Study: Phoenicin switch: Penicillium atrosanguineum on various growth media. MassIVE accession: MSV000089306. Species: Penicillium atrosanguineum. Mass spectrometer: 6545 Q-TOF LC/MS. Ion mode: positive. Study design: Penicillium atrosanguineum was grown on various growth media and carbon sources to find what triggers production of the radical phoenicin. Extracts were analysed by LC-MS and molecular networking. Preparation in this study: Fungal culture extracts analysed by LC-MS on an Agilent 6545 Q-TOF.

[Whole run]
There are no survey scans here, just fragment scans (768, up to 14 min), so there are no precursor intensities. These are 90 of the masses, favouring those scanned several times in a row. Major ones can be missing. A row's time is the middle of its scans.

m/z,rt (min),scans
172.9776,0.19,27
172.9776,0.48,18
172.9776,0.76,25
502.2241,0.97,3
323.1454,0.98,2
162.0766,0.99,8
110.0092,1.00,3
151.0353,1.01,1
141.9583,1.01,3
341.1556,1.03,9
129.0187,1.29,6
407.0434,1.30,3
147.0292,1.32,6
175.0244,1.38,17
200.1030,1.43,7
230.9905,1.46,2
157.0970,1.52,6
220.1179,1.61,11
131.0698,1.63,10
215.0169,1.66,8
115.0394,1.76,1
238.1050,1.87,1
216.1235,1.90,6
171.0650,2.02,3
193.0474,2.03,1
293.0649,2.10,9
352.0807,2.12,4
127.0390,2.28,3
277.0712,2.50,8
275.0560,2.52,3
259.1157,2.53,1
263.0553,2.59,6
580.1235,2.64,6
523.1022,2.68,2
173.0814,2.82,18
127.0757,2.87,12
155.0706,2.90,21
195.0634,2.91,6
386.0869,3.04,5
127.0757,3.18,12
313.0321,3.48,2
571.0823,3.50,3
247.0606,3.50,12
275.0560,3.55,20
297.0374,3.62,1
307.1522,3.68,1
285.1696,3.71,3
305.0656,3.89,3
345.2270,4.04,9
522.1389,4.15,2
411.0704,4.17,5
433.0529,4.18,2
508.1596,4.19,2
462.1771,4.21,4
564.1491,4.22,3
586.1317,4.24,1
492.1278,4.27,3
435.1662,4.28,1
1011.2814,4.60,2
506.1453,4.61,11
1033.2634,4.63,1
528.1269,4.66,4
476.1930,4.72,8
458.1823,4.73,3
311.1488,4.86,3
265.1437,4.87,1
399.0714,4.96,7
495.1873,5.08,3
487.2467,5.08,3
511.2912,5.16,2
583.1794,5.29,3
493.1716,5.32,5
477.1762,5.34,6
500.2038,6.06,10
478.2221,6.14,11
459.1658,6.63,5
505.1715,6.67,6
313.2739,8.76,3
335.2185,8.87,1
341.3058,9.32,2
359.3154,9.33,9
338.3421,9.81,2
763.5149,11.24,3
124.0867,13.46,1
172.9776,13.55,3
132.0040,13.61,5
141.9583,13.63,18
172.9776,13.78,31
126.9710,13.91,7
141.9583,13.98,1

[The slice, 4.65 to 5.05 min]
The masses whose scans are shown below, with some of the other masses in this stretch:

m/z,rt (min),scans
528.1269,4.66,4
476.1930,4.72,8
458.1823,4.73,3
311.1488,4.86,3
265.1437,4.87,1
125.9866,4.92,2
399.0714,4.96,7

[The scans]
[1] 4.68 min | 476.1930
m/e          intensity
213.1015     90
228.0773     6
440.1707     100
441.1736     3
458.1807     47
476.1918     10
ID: C25H26N5O5+; most likely C25H25N5O5 as [M+H]+. No structure assigned. Likely class: Diazanaphthalenes.
Ranked candidates for C25H25N5O5 [M+H]+: CC1(C)NC2N(C1=O)c1ccccc1C2(O)CC1C(=O)NC(C)(O)c2nc3ccccc3c(=O)n21 (in silico), p=0.19; something else, p=0.81
Annotated peaks: 213.1015 C13H13N2O+; 228.0773 C12H10N3O2+; 440.1707 C25H22N5O3+ (2 H2O lost); 458.1807 C25H24N5O4+ (H2O lost); 476.1918 precursor

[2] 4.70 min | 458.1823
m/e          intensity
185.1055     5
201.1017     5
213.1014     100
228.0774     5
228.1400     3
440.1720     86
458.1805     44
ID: Comes out with scan 1, and together they fit one molecule, C25H25N5O5, as [M+H]+ there and [M+H-H2O]+ here. The ion is then C25H24N5O4+.
Annotated peaks: 201.1017 C12H13N2O+; 213.1014 C13H13N2O+; 228.0774 C12H10N3O2+; 440.1720 C25H22N5O3+ (H2O lost); 458.1805 precursor

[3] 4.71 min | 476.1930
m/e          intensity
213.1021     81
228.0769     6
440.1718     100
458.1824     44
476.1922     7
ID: C25H26N5O5+; most likely C25H25N5O5 as [M+H]+. No structure assigned. Likely class: Diazanaphthalenes.
Ranked candidates for C25H25N5O5 [M+H]+: CC1(C)NC2N(C1=O)c1ccccc1C2(O)CC1C(=O)NC(C)(O)c2nc3ccccc3c(=O)n21 (in silico), p=0.19; something else, p=0.81
Annotated peaks: 213.1021 C13H13N2O+; 228.0769 C12H10N3O2+; 440.1718 C25H22N5O3+ (2 H2O lost); 458.1824 C25H24N5O4+ (H2O lost); 476.1922 precursor

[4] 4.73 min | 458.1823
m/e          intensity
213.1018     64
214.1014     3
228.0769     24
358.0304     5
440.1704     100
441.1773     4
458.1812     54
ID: Elutes with scan 1, and together they fit one molecule, C25H25N5O5, as [M+H]+ there and [M+H-H2O]+ here. So this ion is probably C25H24N5O4+.
Annotated peaks: 213.1018 C13H13N2O+; 228.0769 C12H10N3O2+; 440.1704 C25H22N5O3+ (H2O lost); 458.1812 precursor

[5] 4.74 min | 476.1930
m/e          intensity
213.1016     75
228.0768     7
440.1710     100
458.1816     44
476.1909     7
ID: C25H26N5O5+; most likely C25H25N5O5 as [M+H]+. No structure assigned. Likely class: Diazanaphthalenes.
Ranked candidates for C25H25N5O5 [M+H]+: CC1(C)NC2N(C1=O)c1ccccc1C2(O)CC1C(=O)NC(C)(O)c2nc3ccccc3c(=O)n21 (in silico), p=0.19; something else, p=0.81
Annotated peaks: 213.1016 C13H13N2O+; 228.0768 C12H10N3O2+; 440.1710 C25H22N5O3+ (2 H2O lost); 458.1816 C25H24N5O4+ (H2O lost); 476.1909 precursor

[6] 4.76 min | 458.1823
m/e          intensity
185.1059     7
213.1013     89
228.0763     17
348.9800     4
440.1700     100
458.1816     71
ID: Comes out with scan 1, and the two masses fit one molecule, C25H25N5O5, as [M+H]+ there and [M+H-H2O]+ here. So this ion is probably C25H24N5O4+.
Annotated peaks: 185.1059 C12H13N2+; 213.1013 C13H13N2O+; 228.0763 C12H10N3O2+; 440.1700 C25H22N5O3+ (H2O lost); 458.1816 precursor

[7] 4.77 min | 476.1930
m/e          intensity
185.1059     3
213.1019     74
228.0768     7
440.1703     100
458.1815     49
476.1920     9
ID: C25H26N5O5+; most likely C25H25N5O5 as [M+H]+. No structure assigned. Likely class: Diazanaphthalenes.
Ranked candidates for C25H25N5O5 [M+H]+: CC1(C)NC2N(C1=O)c1ccccc1C2(O)CC1C(=O)NC(C)(O)c2nc3ccccc3c(=O)n21 (in silico), p=0.19; something else, p=0.81
Annotated peaks: 213.1019 C13H13N2O+; 228.0768 C12H10N3O2+; 440.1703 C25H22N5O3+ (2 H2O lost); 458.1815 C25H24N5O4+ (H2O lost); 476.1920 precursor

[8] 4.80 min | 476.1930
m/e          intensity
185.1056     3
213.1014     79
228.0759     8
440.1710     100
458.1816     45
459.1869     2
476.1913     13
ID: C25H26N5O5+; most likely C25H25N5O5 as [M+H]+. No structure assigned. Likely class: Diazanaphthalenes.
Ranked candidates for C25H25N5O5 [M+H]+: CC1(C)NC2N(C1=O)c1ccccc1C2(O)CC1C(=O)NC(C)(O)c2nc3ccccc3c(=O)n21 (in silico), p=0.19; something else, p=0.81
Annotated peaks: 213.1014 C13H13N2O+; 228.0759 C12H10N3O2+; 440.1710 C25H22N5O3+ (2 H2O lost); 458.1816 C25H24N5O4+ (H2O lost); 476.1913 precursor

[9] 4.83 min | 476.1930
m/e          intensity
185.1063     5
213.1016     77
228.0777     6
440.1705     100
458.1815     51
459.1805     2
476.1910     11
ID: C25H26N5O5+; most likely C25H25N5O5 as [M+H]+. No structure assigned. Likely class: Diazanaphthalenes.
Ranked candidates for C25H25N5O5 [M+H]+: CC1(C)NC2N(C1=O)c1ccccc1C2(O)CC1C(=O)NC(C)(O)c2nc3ccccc3c(=O)n21 (in silico), p=0.19; something else, p=0.81
Annotated peaks: 185.1063 C12H13N2+; 213.1016 C13H13N2O+; 440.1705 C25H22N5O3+ (2 H2O lost); 458.1815 C25H24N5O4+ (H2O lost); 476.1910 precursor

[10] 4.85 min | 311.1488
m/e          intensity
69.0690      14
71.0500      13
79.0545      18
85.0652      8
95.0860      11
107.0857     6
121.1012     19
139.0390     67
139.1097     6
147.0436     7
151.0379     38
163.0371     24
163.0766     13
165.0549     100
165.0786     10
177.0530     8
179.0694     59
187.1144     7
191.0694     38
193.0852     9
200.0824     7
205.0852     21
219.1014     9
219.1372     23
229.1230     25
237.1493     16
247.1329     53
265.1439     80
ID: C16H23O6+; most likely C16H22O6 as [M+H]+. No structure assigned.
Annotated peaks: 69.0690 C5H9+; 71.0500 C4H7O+; 79.0545 C6H7+; 85.0652 C5H9O+; 95.0860 C7H11+; 107.0857 C8H11+; 121.1012 C9H13+; 139.0390 C7H7O3+; 147.0436 C9H7O2+; 151.0379 C8H7O3+; 165.0549 C9H9O3+; 179.0694 C10H11O3+; 191.0694 C11H11O3+; 193.0852 C11H13O3+; 205.0852 C12H13O3+; 219.1014 C13H15O3+ (C3H8O3 lost); 219.1372 C14H19O2+ (C2H4O4 lost); 229.1230 C15H17O2+; 237.1493 C14H21O3+ (C2H2O3 lost); 247.1329 C15H19O3+ (CH2O2 + H2O lost); 265.1439 C15H21O4+ (CH2O2 lost)

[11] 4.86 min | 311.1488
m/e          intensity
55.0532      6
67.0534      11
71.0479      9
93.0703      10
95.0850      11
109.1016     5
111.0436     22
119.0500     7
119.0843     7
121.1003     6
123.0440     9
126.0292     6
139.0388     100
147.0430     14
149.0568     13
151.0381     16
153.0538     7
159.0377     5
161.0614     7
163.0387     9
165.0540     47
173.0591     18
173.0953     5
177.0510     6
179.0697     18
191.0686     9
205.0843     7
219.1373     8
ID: C16H23O6+; most likely C16H22O6 as [M+H]+. No structure assigned.
Ranked candidates for C16H22O6 [M+H]+: CC(=O)c1ccc2c(c1)OCCOCCOCCOCCO2, p=0.14; something else, p=0.86
Annotated peaks: 55.0532 C4H7+; 67.0534 C5H7+; 71.0479 C4H7O+; 93.0703 C7H9+; 95.0850 C7H11+; 109.1016 C8H13+; 111.0436 C6H7O2+; 119.0500 C8H7O+; 119.0843 C9H11+; 121.1003 C9H13+; 123.0440 C7H7O2+; 139.0388 C7H7O3+; 147.0430 C9H7O2+; 151.0381 C8H7O3+; 153.0538 C8H9O3+; 163.0387 C9H7O3+; 165.0540 C9H9O3+; 173.0953 C12H13O+; 179.0697 C10H11O3+; 205.0843 C12H13O3+; 219.1373 C14H19O2+ (C2H4O4 lost)

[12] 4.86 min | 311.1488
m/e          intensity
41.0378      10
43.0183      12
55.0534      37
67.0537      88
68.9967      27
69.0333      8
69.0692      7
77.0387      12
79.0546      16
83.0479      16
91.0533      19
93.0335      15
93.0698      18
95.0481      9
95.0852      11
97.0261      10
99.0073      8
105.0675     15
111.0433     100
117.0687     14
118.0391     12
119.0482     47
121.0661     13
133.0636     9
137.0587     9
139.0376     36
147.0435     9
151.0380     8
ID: C16H23O6+; most likely C16H22O6 as [M+H]+. No structure assigned.
Annotated peaks: 41.0378 C3H5+; 43.0183 C2H3O+; 55.0534 C4H7+; 67.0537 C5H7+; 68.9967 C3HO2+; 69.0333 C4H5O+; 69.0692 C5H9+; 77.0387 C6H5+; 79.0546 C6H7+; 83.0479 C5H7O+; 91.0533 C7H7+; 93.0335 C6H5O+; 93.0698 C7H9+; 95.0481 C6H7O+; 95.0852 C7H11+; 99.0073 C4H3O3+; 111.0433 C6H7O2+; 117.0687 C9H9+; 119.0482 C8H7O+; 133.0636 C9H9O+; 137.0587 C8H9O2+; 147.0435 C9H7O2+; 151.0380 C8H7O3+

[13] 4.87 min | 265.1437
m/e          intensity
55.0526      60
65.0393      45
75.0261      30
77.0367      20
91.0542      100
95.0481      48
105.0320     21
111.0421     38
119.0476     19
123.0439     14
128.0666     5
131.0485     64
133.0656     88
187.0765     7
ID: C15H21O4+; most likely C15H20O4 as [M+H]+. No structure assigned.
Annotated peaks: 65.0393 C5H5+; 91.0542 C7H7+; 95.0481 C6H7O+; 123.0439 C7H7O2+; 131.0485 C9H7O+; 133.0656 C9H9O+

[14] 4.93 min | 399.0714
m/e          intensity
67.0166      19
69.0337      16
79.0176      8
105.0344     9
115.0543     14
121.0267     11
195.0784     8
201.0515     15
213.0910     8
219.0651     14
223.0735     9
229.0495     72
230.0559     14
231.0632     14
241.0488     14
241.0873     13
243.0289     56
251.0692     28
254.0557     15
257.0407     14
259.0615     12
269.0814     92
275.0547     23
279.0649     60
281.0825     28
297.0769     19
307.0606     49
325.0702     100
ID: C20H15O9+; most likely C20H14O9 as [M+H]+. No structure assigned.
Annotated peaks: 69.0337 C4H5O+; 79.0176 C5H3O+; 105.0344 C7H5O+; 115.0543 C9H7+; 219.0651 C12H11O4+; 223.0735 C15H11O2+; 229.0495 C13H9O4+; 241.0488 C14H9O4+; 243.0289 C13H7O5+; 251.0692 C16H11O3+; 254.0557 C15H10O4+•; 269.0814 C16H13O4+; 275.0547 C14H11O6+; 279.0649 C17H11O4+; 297.0769 C17H13O5+; 307.0606 C18H11O5+ (C2H4O4 lost); 325.0702 C18H13O6+ (C2H2O3 lost)

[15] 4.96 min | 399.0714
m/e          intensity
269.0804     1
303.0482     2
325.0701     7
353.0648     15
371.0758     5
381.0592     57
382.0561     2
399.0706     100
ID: C20H15O9+; most likely C20H14O9 as [M+H]+. No structure assigned.
Ranked candidates for C20H14O9 [M+H]+: COc1cc(OC)c2c(c1)C(=O)c1c(O)c3c(c(O)c1C2=O)C1(O)C=COC1O3 (in silico), p=0.06; COc1c(C=O)c(C=O)c2c(C=O)c(C(C)C(=O)O)c(C=O)c(C=O)c2c1C=O, p=0.04; something else, p=0.90
Annotated peaks: 303.0482 C15H11O7+ (C5H4O2 lost); 325.0701 C18H13O6+ (C2H2O3 lost); 353.0648 C19H13O7+ (CH2O2 lost); 371.0758 C19H15O8+ (CO lost); 381.0592 C20H13O8+ (H2O lost); 399.0706 precursor

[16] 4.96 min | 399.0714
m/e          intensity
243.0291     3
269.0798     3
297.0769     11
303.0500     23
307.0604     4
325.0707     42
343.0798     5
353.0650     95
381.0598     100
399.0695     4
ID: C20H15O9+; most likely C20H14O9 as [M+H]+. No structure assigned.
Ranked candidates for C20H14O9 [M+H]+: COc1cc(OC)c2c(c1)C(=O)c1c(O)c3c(c(O)c1C2=O)C1(O)C=COC1O3 (in silico), p=0.06; COc1c(C=O)c(C=O)c2c(C=O)c(C(C)C(=O)O)c(C=O)c(C=O)c2c1C=O, p=0.04; something else, p=0.90
Annotated peaks: 297.0769 C17H13O5+; 303.0500 C15H11O7+ (C5H4O2 lost); 325.0707 C18H13O6+ (C2H2O3 lost); 343.0798 C18H15O7+ (C2O2 lost); 353.0650 C19H13O7+ (CH2O2 lost); 381.0598 C20H13O8+ (H2O lost); 399.0695 precursor

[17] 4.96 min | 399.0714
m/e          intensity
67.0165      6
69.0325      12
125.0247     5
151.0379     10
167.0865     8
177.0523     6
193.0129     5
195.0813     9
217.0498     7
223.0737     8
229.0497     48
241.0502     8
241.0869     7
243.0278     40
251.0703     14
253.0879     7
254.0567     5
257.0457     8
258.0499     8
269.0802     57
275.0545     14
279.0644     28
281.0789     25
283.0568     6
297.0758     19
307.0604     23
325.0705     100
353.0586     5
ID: C20H15O9+; most likely C20H14O9 as [M+H]+. No structure assigned.
Annotated peaks: 69.0325 C4H5O+; 151.0379 C8H7O3+; 193.0129 C9H5O5+; 195.0813 C14H11O+; 217.0498 C12H9O4+; 223.0737 C15H11O2+; 229.0497 C13H9O4+; 241.0502 C14H9O4+; 243.0278 C13H7O5+; 251.0703 C16H11O3+; 257.0457 C14H9O5+; 269.0802 C16H13O4+; 275.0545 C14H11O6+; 279.0644 C17H11O4+; 281.0789 C17H13O4+; 297.0758 C17H13O5+; 307.0604 C18H11O5+ (C2H4O4 lost); 325.0705 C18H13O6+ (C2H2O3 lost)

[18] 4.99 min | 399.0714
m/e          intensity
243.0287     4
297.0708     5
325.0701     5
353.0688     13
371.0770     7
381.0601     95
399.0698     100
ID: C20H15O9+; most likely C20H14O9 as [M+H]+. No structure assigned.
Ranked candidates for C20H14O9 [M+H]+: COc1cc(OC)c2c(c1)C(=O)c1c(O)c3c(c(O)c1C2=O)C1(O)C=COC1O3 (in silico), p=0.06; COc1c(C=O)c(C=O)c2c(C=O)c(C(C)C(=O)O)c(C=O)c(C=O)c2c1C=O, p=0.04; something else, p=0.90
Annotated peaks: 243.0287 C13H7O5+; 325.0701 C18H13O6+ (C2H2O3 lost); 371.0770 C19H15O8+ (CO lost); 381.0601 C20H13O8+ (H2O lost); 399.0698 precursor

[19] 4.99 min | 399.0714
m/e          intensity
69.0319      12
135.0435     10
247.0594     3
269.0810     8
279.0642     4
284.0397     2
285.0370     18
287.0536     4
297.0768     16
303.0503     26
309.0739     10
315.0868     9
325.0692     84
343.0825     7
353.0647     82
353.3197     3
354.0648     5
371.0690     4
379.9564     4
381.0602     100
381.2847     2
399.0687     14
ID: Ion formula probably C20H15O9+.
Annotated peaks: 135.0435 C8H7O2+; 269.0810 C16H13O4+; 279.0642 C17H11O4+; 285.0370 C15H9O6+; 297.0768 C17H13O5+; 303.0503 C15H11O7+ (C5H4O2 lost); 309.0739 C18H13O5+ (C2H2O4 lost); 315.0868 C17H15O6+ (C3O3 lost); 325.0692 C18H13O6+ (C2H2O3 lost); 343.0825 C18H15O7+ (C2O2 lost); 353.0647 C19H13O7+ (CH2O2 lost); 381.0602 C20H13O8+ (H2O lost); 399.0687 precursor

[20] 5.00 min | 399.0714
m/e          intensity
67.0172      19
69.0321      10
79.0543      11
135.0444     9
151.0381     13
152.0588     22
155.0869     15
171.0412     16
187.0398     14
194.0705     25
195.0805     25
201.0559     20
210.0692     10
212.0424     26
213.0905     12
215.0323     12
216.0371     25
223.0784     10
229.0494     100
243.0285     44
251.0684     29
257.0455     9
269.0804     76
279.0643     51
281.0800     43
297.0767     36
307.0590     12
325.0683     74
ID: C20H15O9+; most likely C20H14O9 as [M+H]+. No structure assigned.
Annotated peaks: 67.0172 C4H3O+; 79.0543 C6H7+; 135.0444 C8H7O2+; 151.0381 C8H7O3+; 187.0398 C11H7O3+; 195.0805 C14H11O+; 215.0323 C12H7O4+; 229.0494 C13H9O4+; 243.0285 C13H7O5+; 251.0684 C16H11O3+; 257.0455 C14H9O5+; 269.0804 C16H13O4+; 279.0643 C17H11O4+; 281.0800 C17H13O4+; 297.0767 C17H13O5+; 307.0590 C18H11O5+ (C2H4O4 lost); 325.0683 C18H13O6+ (C2H2O3 lost)

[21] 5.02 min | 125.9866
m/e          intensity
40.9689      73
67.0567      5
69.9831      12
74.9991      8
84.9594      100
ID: Likely calcium adduct ion: CaC3H4NO2+.

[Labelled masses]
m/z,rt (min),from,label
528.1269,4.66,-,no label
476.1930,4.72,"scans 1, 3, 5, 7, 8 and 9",probably C25H25N5O5 [M+H]+
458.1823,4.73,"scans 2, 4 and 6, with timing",probably [M+H-H2O]+ of the molecule that gives 476.1930 (C25H25N5O5)
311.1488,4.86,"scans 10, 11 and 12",probably C16H22O6 [M+H]+
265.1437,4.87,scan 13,probably C15H20O4 [M+H]+
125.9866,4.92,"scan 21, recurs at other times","probably a calcium adduct ion (perhaps background, or a peak's tail)"
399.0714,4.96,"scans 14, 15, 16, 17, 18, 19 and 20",probably C20H14O9 [M+H]+

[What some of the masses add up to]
- At 4.72 min, 2 masses probably come from one molecule, C25H25N5O5: 476.1930 [M+H]+ and 458.1823 [M+H-H2O]+.